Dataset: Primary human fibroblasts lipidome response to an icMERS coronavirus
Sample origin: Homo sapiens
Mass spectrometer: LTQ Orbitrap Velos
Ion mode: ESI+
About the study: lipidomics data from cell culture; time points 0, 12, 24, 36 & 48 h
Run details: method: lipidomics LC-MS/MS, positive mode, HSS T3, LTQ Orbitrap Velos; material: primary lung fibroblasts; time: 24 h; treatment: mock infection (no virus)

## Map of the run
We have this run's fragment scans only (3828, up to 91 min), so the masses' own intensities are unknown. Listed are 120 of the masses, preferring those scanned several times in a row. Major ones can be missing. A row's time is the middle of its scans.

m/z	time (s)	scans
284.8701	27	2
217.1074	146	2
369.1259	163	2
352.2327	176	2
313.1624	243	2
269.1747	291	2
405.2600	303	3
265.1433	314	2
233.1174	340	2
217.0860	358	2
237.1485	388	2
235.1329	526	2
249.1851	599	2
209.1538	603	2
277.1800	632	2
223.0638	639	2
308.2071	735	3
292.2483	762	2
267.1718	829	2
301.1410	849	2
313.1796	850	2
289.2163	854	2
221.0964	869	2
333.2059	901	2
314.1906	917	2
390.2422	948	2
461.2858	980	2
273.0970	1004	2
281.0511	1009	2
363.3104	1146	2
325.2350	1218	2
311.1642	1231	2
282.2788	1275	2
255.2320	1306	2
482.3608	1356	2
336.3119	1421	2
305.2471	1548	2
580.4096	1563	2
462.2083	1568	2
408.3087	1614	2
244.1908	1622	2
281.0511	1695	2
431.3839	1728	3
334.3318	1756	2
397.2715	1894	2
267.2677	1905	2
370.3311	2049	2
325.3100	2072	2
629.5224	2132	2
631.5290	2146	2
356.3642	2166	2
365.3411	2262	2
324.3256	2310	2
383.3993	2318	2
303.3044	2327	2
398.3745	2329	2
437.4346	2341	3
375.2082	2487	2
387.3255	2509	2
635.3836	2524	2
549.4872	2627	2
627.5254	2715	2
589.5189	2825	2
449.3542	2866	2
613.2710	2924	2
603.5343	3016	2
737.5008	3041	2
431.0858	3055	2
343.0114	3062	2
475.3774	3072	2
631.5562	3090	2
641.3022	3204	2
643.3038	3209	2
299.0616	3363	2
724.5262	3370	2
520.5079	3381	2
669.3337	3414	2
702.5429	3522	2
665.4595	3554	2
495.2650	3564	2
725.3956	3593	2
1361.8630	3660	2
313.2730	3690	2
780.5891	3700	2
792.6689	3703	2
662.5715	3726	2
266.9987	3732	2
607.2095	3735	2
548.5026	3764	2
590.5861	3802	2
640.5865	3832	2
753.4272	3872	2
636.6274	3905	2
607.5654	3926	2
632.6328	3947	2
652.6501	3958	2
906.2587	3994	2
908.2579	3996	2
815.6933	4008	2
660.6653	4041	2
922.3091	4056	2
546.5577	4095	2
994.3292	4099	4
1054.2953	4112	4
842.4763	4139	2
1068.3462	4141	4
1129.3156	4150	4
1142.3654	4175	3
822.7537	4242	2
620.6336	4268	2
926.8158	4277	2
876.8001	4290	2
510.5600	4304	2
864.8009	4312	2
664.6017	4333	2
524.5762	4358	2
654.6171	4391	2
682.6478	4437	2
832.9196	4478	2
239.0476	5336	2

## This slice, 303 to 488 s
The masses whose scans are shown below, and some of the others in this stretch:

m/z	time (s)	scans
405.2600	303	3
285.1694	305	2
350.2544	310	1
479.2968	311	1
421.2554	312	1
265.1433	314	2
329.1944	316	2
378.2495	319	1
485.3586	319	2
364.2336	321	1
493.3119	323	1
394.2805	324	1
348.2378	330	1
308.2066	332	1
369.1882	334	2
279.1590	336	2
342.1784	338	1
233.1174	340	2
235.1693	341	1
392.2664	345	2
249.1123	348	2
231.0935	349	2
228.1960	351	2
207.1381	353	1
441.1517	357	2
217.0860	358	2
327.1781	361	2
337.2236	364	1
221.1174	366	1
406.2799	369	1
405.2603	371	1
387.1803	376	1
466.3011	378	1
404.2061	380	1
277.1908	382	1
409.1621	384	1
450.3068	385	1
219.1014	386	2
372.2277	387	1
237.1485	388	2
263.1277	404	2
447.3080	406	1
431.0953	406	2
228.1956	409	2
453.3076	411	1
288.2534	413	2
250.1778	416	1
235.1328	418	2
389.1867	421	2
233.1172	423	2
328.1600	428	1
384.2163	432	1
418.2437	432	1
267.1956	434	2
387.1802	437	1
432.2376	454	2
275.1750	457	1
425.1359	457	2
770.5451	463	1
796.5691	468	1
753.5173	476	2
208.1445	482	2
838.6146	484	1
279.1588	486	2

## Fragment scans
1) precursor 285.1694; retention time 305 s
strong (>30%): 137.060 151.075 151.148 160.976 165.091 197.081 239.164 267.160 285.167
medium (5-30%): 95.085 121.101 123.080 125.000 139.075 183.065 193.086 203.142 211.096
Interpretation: C15H25O5+; most likely C15H24O5 as [M+H]+. No structure assigned. Estimated probability 0.92.
Assigned peaks:
  m/z 95.085 C7H11+ loss of C8H14O5
  m/z 121.101 C9H13+ loss of C6H12O5
  m/z 123.080 C8H11O+ loss of C7H14O4
  m/z 137.060 C8H9O2+ loss of C7H16O3
  m/z 139.075 C8H11O2+ loss of C7H14O3
  m/z 151.075 C9H11O2+ loss of C6H14O3
  m/z 151.148 C11H19+ loss of C4H6O5
  m/z 165.091 C10H13O2+ loss of C5H12O3
  m/z 183.065 C9H11O4+ loss of C6H14O
  m/z 197.081 C10H13O4+ loss of C5H12O
  m/z 203.142 C14H19O+
  m/z 211.096 C11H15O4+ loss of C4H10O
  m/z 239.164 C14H23O3+ loss of CH2O2
  m/z 267.160 C15H23O4+ loss of H2O
  m/z 285.167 precursor

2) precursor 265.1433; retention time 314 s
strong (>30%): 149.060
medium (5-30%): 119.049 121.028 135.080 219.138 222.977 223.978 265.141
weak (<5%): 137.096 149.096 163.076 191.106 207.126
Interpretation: C15H21O4+; most likely C15H20O4 as [M+H]+. No structure assigned. Estimated probability 0.95.
Assigned peaks:
  m/z 119.049 C8H7O+ loss of C7H14O3
  m/z 121.028 C7H5O2+ loss of C8H16O2
  m/z 135.080 C9H11O+ loss of C6H10O3
  m/z 149.060 C9H9O2+ loss of C6H12O2
  m/z 149.096 C10H13O+ loss of C5H8O3
  m/z 219.138 C14H19O2+ loss of CH2O2
  m/z 265.141 precursor

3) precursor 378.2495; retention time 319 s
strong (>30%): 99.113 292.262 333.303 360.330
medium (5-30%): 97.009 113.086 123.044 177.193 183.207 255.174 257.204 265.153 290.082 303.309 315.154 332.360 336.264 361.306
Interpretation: By mass alone: 123.044 C7H7O2+.

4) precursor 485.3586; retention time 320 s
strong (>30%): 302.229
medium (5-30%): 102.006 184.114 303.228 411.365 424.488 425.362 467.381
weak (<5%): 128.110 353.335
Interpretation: The ion is C26H49N2O6+. This scan alone may not settle the call. Much of the strong signal is not assigned to this ion.

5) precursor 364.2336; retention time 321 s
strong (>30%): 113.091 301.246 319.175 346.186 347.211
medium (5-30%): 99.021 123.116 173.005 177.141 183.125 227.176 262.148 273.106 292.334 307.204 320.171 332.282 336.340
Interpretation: Mass differences fit C2H7N to 319.175. By mass alone: 123.116 C9H15+.

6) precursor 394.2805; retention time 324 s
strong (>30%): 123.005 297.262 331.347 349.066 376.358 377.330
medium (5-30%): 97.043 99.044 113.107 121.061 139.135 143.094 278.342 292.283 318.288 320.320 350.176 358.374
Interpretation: By mass alone: 113.107 C6H13N2+, 99.044 C5H7O2+.

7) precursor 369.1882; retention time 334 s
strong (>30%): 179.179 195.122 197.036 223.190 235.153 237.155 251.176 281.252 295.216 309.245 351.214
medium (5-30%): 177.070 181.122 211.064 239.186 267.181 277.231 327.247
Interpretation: Best ion formula, uncertain: C17H30NaO7+. This scan alone may not settle the call. Much of the strong signal is not assigned to this ion.

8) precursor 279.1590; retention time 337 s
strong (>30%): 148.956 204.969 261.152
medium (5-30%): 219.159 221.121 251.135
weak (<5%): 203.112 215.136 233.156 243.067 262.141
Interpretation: Best ion formula, uncertain: C16H23O4+. Much of the strong signal is not assigned to this ion.

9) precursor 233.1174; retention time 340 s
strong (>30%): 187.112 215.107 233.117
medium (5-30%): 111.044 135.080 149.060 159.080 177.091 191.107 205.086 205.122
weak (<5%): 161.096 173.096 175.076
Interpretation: C14H17O3+; most likely C14H16O3 as [M+H]+. No structure assigned. Estimated probability 0.70.
Assigned peaks:
  m/z 111.044 C6H7O2+ loss of C8H10O
  m/z 135.080 C9H11O+ loss of C5H6O2
  m/z 149.060 C9H9O2+ loss of C5H8O
  m/z 159.080 C11H11O+ loss of C3H6O2
  m/z 177.091 C11H13O2+ loss of C3H4O
  m/z 187.112 C13H15O+ loss of CH2O2
  m/z 191.107 C12H15O2+ loss of C2H2O
  m/z 205.086 C12H13O3+ loss of C2H4
  m/z 205.122 C13H17O2+ loss of CO
  m/z 215.107 C14H15O2+ loss of H2O
  m/z 233.117 precursor

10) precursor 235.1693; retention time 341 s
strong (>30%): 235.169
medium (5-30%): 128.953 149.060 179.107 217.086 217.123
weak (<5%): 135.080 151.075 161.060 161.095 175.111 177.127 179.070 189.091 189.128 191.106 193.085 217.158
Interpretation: Best ion formula, uncertain: C15H23O2+.

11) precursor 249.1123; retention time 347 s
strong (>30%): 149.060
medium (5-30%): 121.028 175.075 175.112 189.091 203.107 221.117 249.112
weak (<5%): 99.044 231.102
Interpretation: The ion is C14H17O4+. Estimated probability 1.00.
Assigned peaks:
  m/z 121.028 C7H5O2+ loss of C7H12O2
  m/z 149.060 C9H9O2+ loss of C5H8O2
  m/z 175.075 C11H11O2+ loss of C3H6O2
  m/z 175.112 C12H15O+ loss of C2H2O3
  m/z 189.091 C12H13O2+ loss of C2H4O2
  m/z 203.107 C13H15O2+ loss of CH2O2
  m/z 221.117 C13H17O3+ loss of CO
  m/z 231.102 C14H15O3+ loss of H2O
  m/z 249.112 precursor

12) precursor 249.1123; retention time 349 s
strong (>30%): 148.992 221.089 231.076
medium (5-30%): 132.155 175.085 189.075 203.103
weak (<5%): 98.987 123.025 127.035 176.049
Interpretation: The ion is C14H17O4+. This scan alone may not settle the call. Much of the strong signal is not assigned to this ion.

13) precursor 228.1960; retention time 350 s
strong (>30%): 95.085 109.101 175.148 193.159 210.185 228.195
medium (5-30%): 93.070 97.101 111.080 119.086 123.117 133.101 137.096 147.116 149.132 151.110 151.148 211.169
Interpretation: The ion is C13H26NO2+. Estimated probability 1.00. Likely class: Fatty Acyls.
Assigned peaks:
  m/z 93.070 C7H9+
  m/z 95.085 C7H11+ loss of C6H15NO2
  m/z 97.101 C7H13+ loss of C6H13NO2
  m/z 109.101 C8H13+ loss of C5H13NO2
  m/z 111.080 C7H11O+ loss of C6H15NO
  m/z 119.086 C9H11+
  m/z 123.117 C9H15+ loss of C4H11NO2
  m/z 133.101 C10H13+
  m/z 147.116 C11H15+
  m/z 149.132 C11H17+
  m/z 151.148 C11H19+ loss of C2H7NO2
  m/z 175.148 C13H19+ loss of 2 H2O + NH3
  m/z 193.159 C13H21O+ loss of H2O + NH3
  m/z 210.185 C13H24NO+ loss of H2O
  m/z 211.169 C13H23O2+ loss of NH3
  m/z 228.195 precursor

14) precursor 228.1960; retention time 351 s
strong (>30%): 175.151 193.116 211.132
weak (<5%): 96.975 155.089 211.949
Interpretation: Best ion formula, uncertain: C13H26NO2+. This scan alone may not settle the call. Much of the strong signal is not assigned to this ion.

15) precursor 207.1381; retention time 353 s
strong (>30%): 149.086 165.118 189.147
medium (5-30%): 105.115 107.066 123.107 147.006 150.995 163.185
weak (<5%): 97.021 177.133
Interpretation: Best ion formula, uncertain: C13H19O2+. This scan alone may not settle the call. Much of the strong signal is not assigned to this ion.

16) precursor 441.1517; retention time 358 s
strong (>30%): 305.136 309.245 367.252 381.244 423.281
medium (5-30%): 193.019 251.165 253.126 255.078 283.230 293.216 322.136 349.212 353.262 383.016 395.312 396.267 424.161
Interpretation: Best ion formula, uncertain: C22H26NaO8+.

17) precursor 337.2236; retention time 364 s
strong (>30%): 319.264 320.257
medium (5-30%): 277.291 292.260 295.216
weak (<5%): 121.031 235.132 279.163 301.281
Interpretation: Best ion formula, uncertain: C17H29N4O3+. This scan alone may not settle the call. Much of the strong signal is not assigned to this ion.

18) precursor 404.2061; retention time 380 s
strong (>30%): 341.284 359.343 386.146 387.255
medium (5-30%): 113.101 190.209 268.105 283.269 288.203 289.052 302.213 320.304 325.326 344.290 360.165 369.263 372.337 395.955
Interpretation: Best ion formula, uncertain: C22H30NO6+. This scan alone may not settle the call. Much of the strong signal is not assigned to this ion.

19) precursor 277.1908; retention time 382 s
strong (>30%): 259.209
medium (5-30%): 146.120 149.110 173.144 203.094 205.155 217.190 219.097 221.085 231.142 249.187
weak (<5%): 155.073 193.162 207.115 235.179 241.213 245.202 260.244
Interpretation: Best ion formula, uncertain: C16H25N2O2+. Much of the strong signal is not assigned to this ion.

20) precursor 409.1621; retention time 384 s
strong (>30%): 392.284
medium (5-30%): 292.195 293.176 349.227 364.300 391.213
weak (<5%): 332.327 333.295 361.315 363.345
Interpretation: Best ion formula, uncertain: C22H26NaO6+. Another ion of the same compound would help confirm this. Much of the strong signal is not assigned to this ion.

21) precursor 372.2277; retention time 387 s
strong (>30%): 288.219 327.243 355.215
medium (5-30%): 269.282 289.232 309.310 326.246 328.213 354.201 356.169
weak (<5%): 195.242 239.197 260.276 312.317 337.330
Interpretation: Best ion formula, uncertain: C21H30N3O3+. This scan alone may not settle the call. Much of the strong signal is not assigned to this ion.

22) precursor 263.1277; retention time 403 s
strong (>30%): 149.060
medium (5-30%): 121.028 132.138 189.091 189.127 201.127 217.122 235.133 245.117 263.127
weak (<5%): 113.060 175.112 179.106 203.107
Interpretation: The ion is C15H19O4+. Estimated probability 1.00.
Assigned peaks:
  m/z 113.060 C6H9O2+ loss of C9H10O2
  m/z 121.028 C7H5O2+ loss of C8H14O2
  m/z 149.060 C9H9O2+ loss of C6H10O2
  m/z 175.112 C12H15O+ loss of C3H4O3
  m/z 189.091 C12H13O2+ loss of C3H6O2
  m/z 189.127 C13H17O+ loss of C2H2O3
  m/z 201.127 C14H17O+ loss of CH2O3
  m/z 203.107 C13H15O2+ loss of C2H4O2
  m/z 217.122 C14H17O2+ loss of CH2O2
  m/z 235.133 C14H19O3+ loss of CO
  m/z 245.117 C15H17O3+ loss of H2O
  m/z 263.127 precursor

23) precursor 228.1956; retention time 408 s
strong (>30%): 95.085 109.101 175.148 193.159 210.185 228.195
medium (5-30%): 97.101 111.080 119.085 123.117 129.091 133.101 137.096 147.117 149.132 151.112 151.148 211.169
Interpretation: The ion is C13H26NO2+. Estimated probability 1.00. Likely class: Fatty Acyls.
Assigned peaks:
  m/z 95.085 C7H11+ loss of C6H15NO2
  m/z 97.101 C7H13+ loss of C6H13NO2
  m/z 109.101 C8H13+ loss of C5H13NO2
  m/z 111.080 C7H11O+ loss of C6H15NO
  m/z 119.085 C9H11+
  m/z 123.117 C9H15+ loss of C4H11NO2
  m/z 129.091 C7H13O2+ loss of C6H13N
  m/z 133.101 C10H13+
  m/z 147.117 C11H15+
  m/z 149.132 C11H17+
  m/z 151.112 C10H15O+
  m/z 151.148 C11H19+ loss of C2H7NO2
  m/z 175.148 C13H19+ loss of 2 H2O + NH3
  m/z 193.159 C13H21O+ loss of H2O + NH3
  m/z 210.185 C13H24NO+ loss of H2O
  m/z 211.169 C13H23O2+ loss of NH3
  m/z 228.195 precursor

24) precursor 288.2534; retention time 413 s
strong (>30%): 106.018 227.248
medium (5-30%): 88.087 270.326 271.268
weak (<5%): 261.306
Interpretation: The ion is C16H34NO3+. This scan alone may not settle the call. Much of the strong signal is not assigned to this ion.

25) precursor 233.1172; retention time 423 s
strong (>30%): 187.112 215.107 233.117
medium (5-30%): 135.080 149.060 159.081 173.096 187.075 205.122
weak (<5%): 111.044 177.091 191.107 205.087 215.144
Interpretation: The ion is C14H17O3+. Estimated probability 0.99.
Assigned peaks:
  m/z 135.080 C9H11O+ loss of C5H6O2
  m/z 149.060 C9H9O2+ loss of C5H8O
  m/z 159.081 C11H11O+ loss of C3H6O2
  m/z 173.096 C12H13O+ loss of C2H4O2
  m/z 187.075 C12H11O2+ loss of C2H6O
  m/z 187.112 C13H15O+ loss of CH2O2
  m/z 205.122 C13H17O2+ loss of CO
  m/z 215.107 C14H15O2+ loss of H2O
  m/z 233.117 precursor

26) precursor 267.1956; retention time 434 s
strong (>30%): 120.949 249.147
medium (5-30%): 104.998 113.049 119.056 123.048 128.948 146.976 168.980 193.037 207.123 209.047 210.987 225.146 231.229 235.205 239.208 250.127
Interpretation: The ion is C16H27O3+. This scan alone may not settle the call. Much of the strong signal is not assigned to this ion.

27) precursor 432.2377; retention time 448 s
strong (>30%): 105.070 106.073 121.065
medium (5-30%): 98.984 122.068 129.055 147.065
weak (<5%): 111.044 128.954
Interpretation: C24H34NO6+; most likely C24H30O6 as [M+NH4]+. No structure assigned. Estimated probability 0.96.
Assigned peaks:
  m/z 105.070 C8H9+
  m/z 111.044 C6H7O2+
  m/z 121.065 C8H9O+
  m/z 129.055 C6H9O3+
  m/z 147.065 C6H11O4+

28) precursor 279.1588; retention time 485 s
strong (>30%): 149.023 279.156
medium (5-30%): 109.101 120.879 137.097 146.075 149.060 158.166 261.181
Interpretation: C16H23O4+; most likely C16H22O4 as [M+H]+. No structure assigned. Estimated probability 0.97. Likely class: Benzene and substituted derivatives.
Chance of each structure for C16H22O4 [M+H]+:
  0.35 Dibutyl phthalate, CCCCOC(=O)c1ccccc1C(=O)OCCCC
  0.04 Octyl hydrogen phthalate, CCCCCCCCOC(=O)c1ccccc1C(=O)O
  0.61 other
Assigned peaks:
  m/z 109.101 C8H13+ loss of C8H10O4
  m/z 149.023 C8H5O3+ loss of C8H18O
  m/z 149.060 C9H9O2+ loss of C7H14O2
  m/z 279.156 precursor

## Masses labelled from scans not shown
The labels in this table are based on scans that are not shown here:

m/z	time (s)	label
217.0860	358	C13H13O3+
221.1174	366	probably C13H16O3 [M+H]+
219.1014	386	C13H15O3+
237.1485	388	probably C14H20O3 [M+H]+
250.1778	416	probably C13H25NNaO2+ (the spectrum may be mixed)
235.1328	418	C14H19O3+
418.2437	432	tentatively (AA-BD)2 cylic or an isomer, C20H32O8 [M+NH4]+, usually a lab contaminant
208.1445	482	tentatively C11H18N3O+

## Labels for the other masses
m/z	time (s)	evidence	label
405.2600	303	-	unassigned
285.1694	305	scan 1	probably C15H24O5 [M+H]+
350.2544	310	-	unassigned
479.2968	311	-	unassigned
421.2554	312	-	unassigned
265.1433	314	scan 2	probably C15H20O4 [M+H]+
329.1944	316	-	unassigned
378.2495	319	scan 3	unassigned
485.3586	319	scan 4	probably C26H49N2O6+ (the spectrum may be mixed)
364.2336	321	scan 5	unassigned
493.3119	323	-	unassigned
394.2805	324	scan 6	unassigned
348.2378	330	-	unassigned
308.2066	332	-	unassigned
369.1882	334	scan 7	tentatively C17H30NaO7+ (the spectrum may be mixed)
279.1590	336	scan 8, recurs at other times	tentatively C16H23O4+ (the spectrum may be mixed) (perhaps background, or a peak's tail)
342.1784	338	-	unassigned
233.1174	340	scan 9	probably C14H16O3 [M+H]+
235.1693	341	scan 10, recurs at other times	tentatively C15H23O2+ (perhaps background, or a peak's tail)
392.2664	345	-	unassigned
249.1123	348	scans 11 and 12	C14H17O4+
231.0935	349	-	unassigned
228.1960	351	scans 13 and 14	C13H26NO2+
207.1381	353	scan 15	tentatively C13H19O2+ (the spectrum may be mixed)
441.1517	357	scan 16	tentatively C22H26NaO8+
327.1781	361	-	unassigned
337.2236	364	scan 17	tentatively C17H29N4O3+ (the spectrum may be mixed)
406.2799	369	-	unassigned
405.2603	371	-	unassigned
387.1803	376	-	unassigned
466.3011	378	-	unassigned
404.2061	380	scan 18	tentatively C22H30NO6+ (the spectrum may be mixed)
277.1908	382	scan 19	tentatively C16H25N2O2+ (the spectrum may be mixed)
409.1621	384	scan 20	tentatively C22H26NaO6+ (the spectrum may be mixed)
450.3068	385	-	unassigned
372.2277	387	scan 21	tentatively C21H30N3O3+ (the spectrum may be mixed)
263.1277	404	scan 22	C15H19O4+
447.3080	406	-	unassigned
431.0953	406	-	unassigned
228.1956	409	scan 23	C13H26NO2+
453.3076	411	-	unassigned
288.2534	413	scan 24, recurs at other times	probably C16H34NO3+ (the spectrum may be mixed) (perhaps background, or a peak's tail)
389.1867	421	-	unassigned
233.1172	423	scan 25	C14H17O3+
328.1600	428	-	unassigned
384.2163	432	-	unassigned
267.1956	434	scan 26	probably C16H27O3+ (the spectrum may be mixed)
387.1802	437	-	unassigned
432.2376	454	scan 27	probably C24H30O6 [M+NH4]+
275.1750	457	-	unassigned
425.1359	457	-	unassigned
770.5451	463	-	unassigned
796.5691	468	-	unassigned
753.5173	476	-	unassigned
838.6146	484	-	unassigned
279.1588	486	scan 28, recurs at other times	probably C16H22O4 [M+H]+ (perhaps background, or a peak's tail)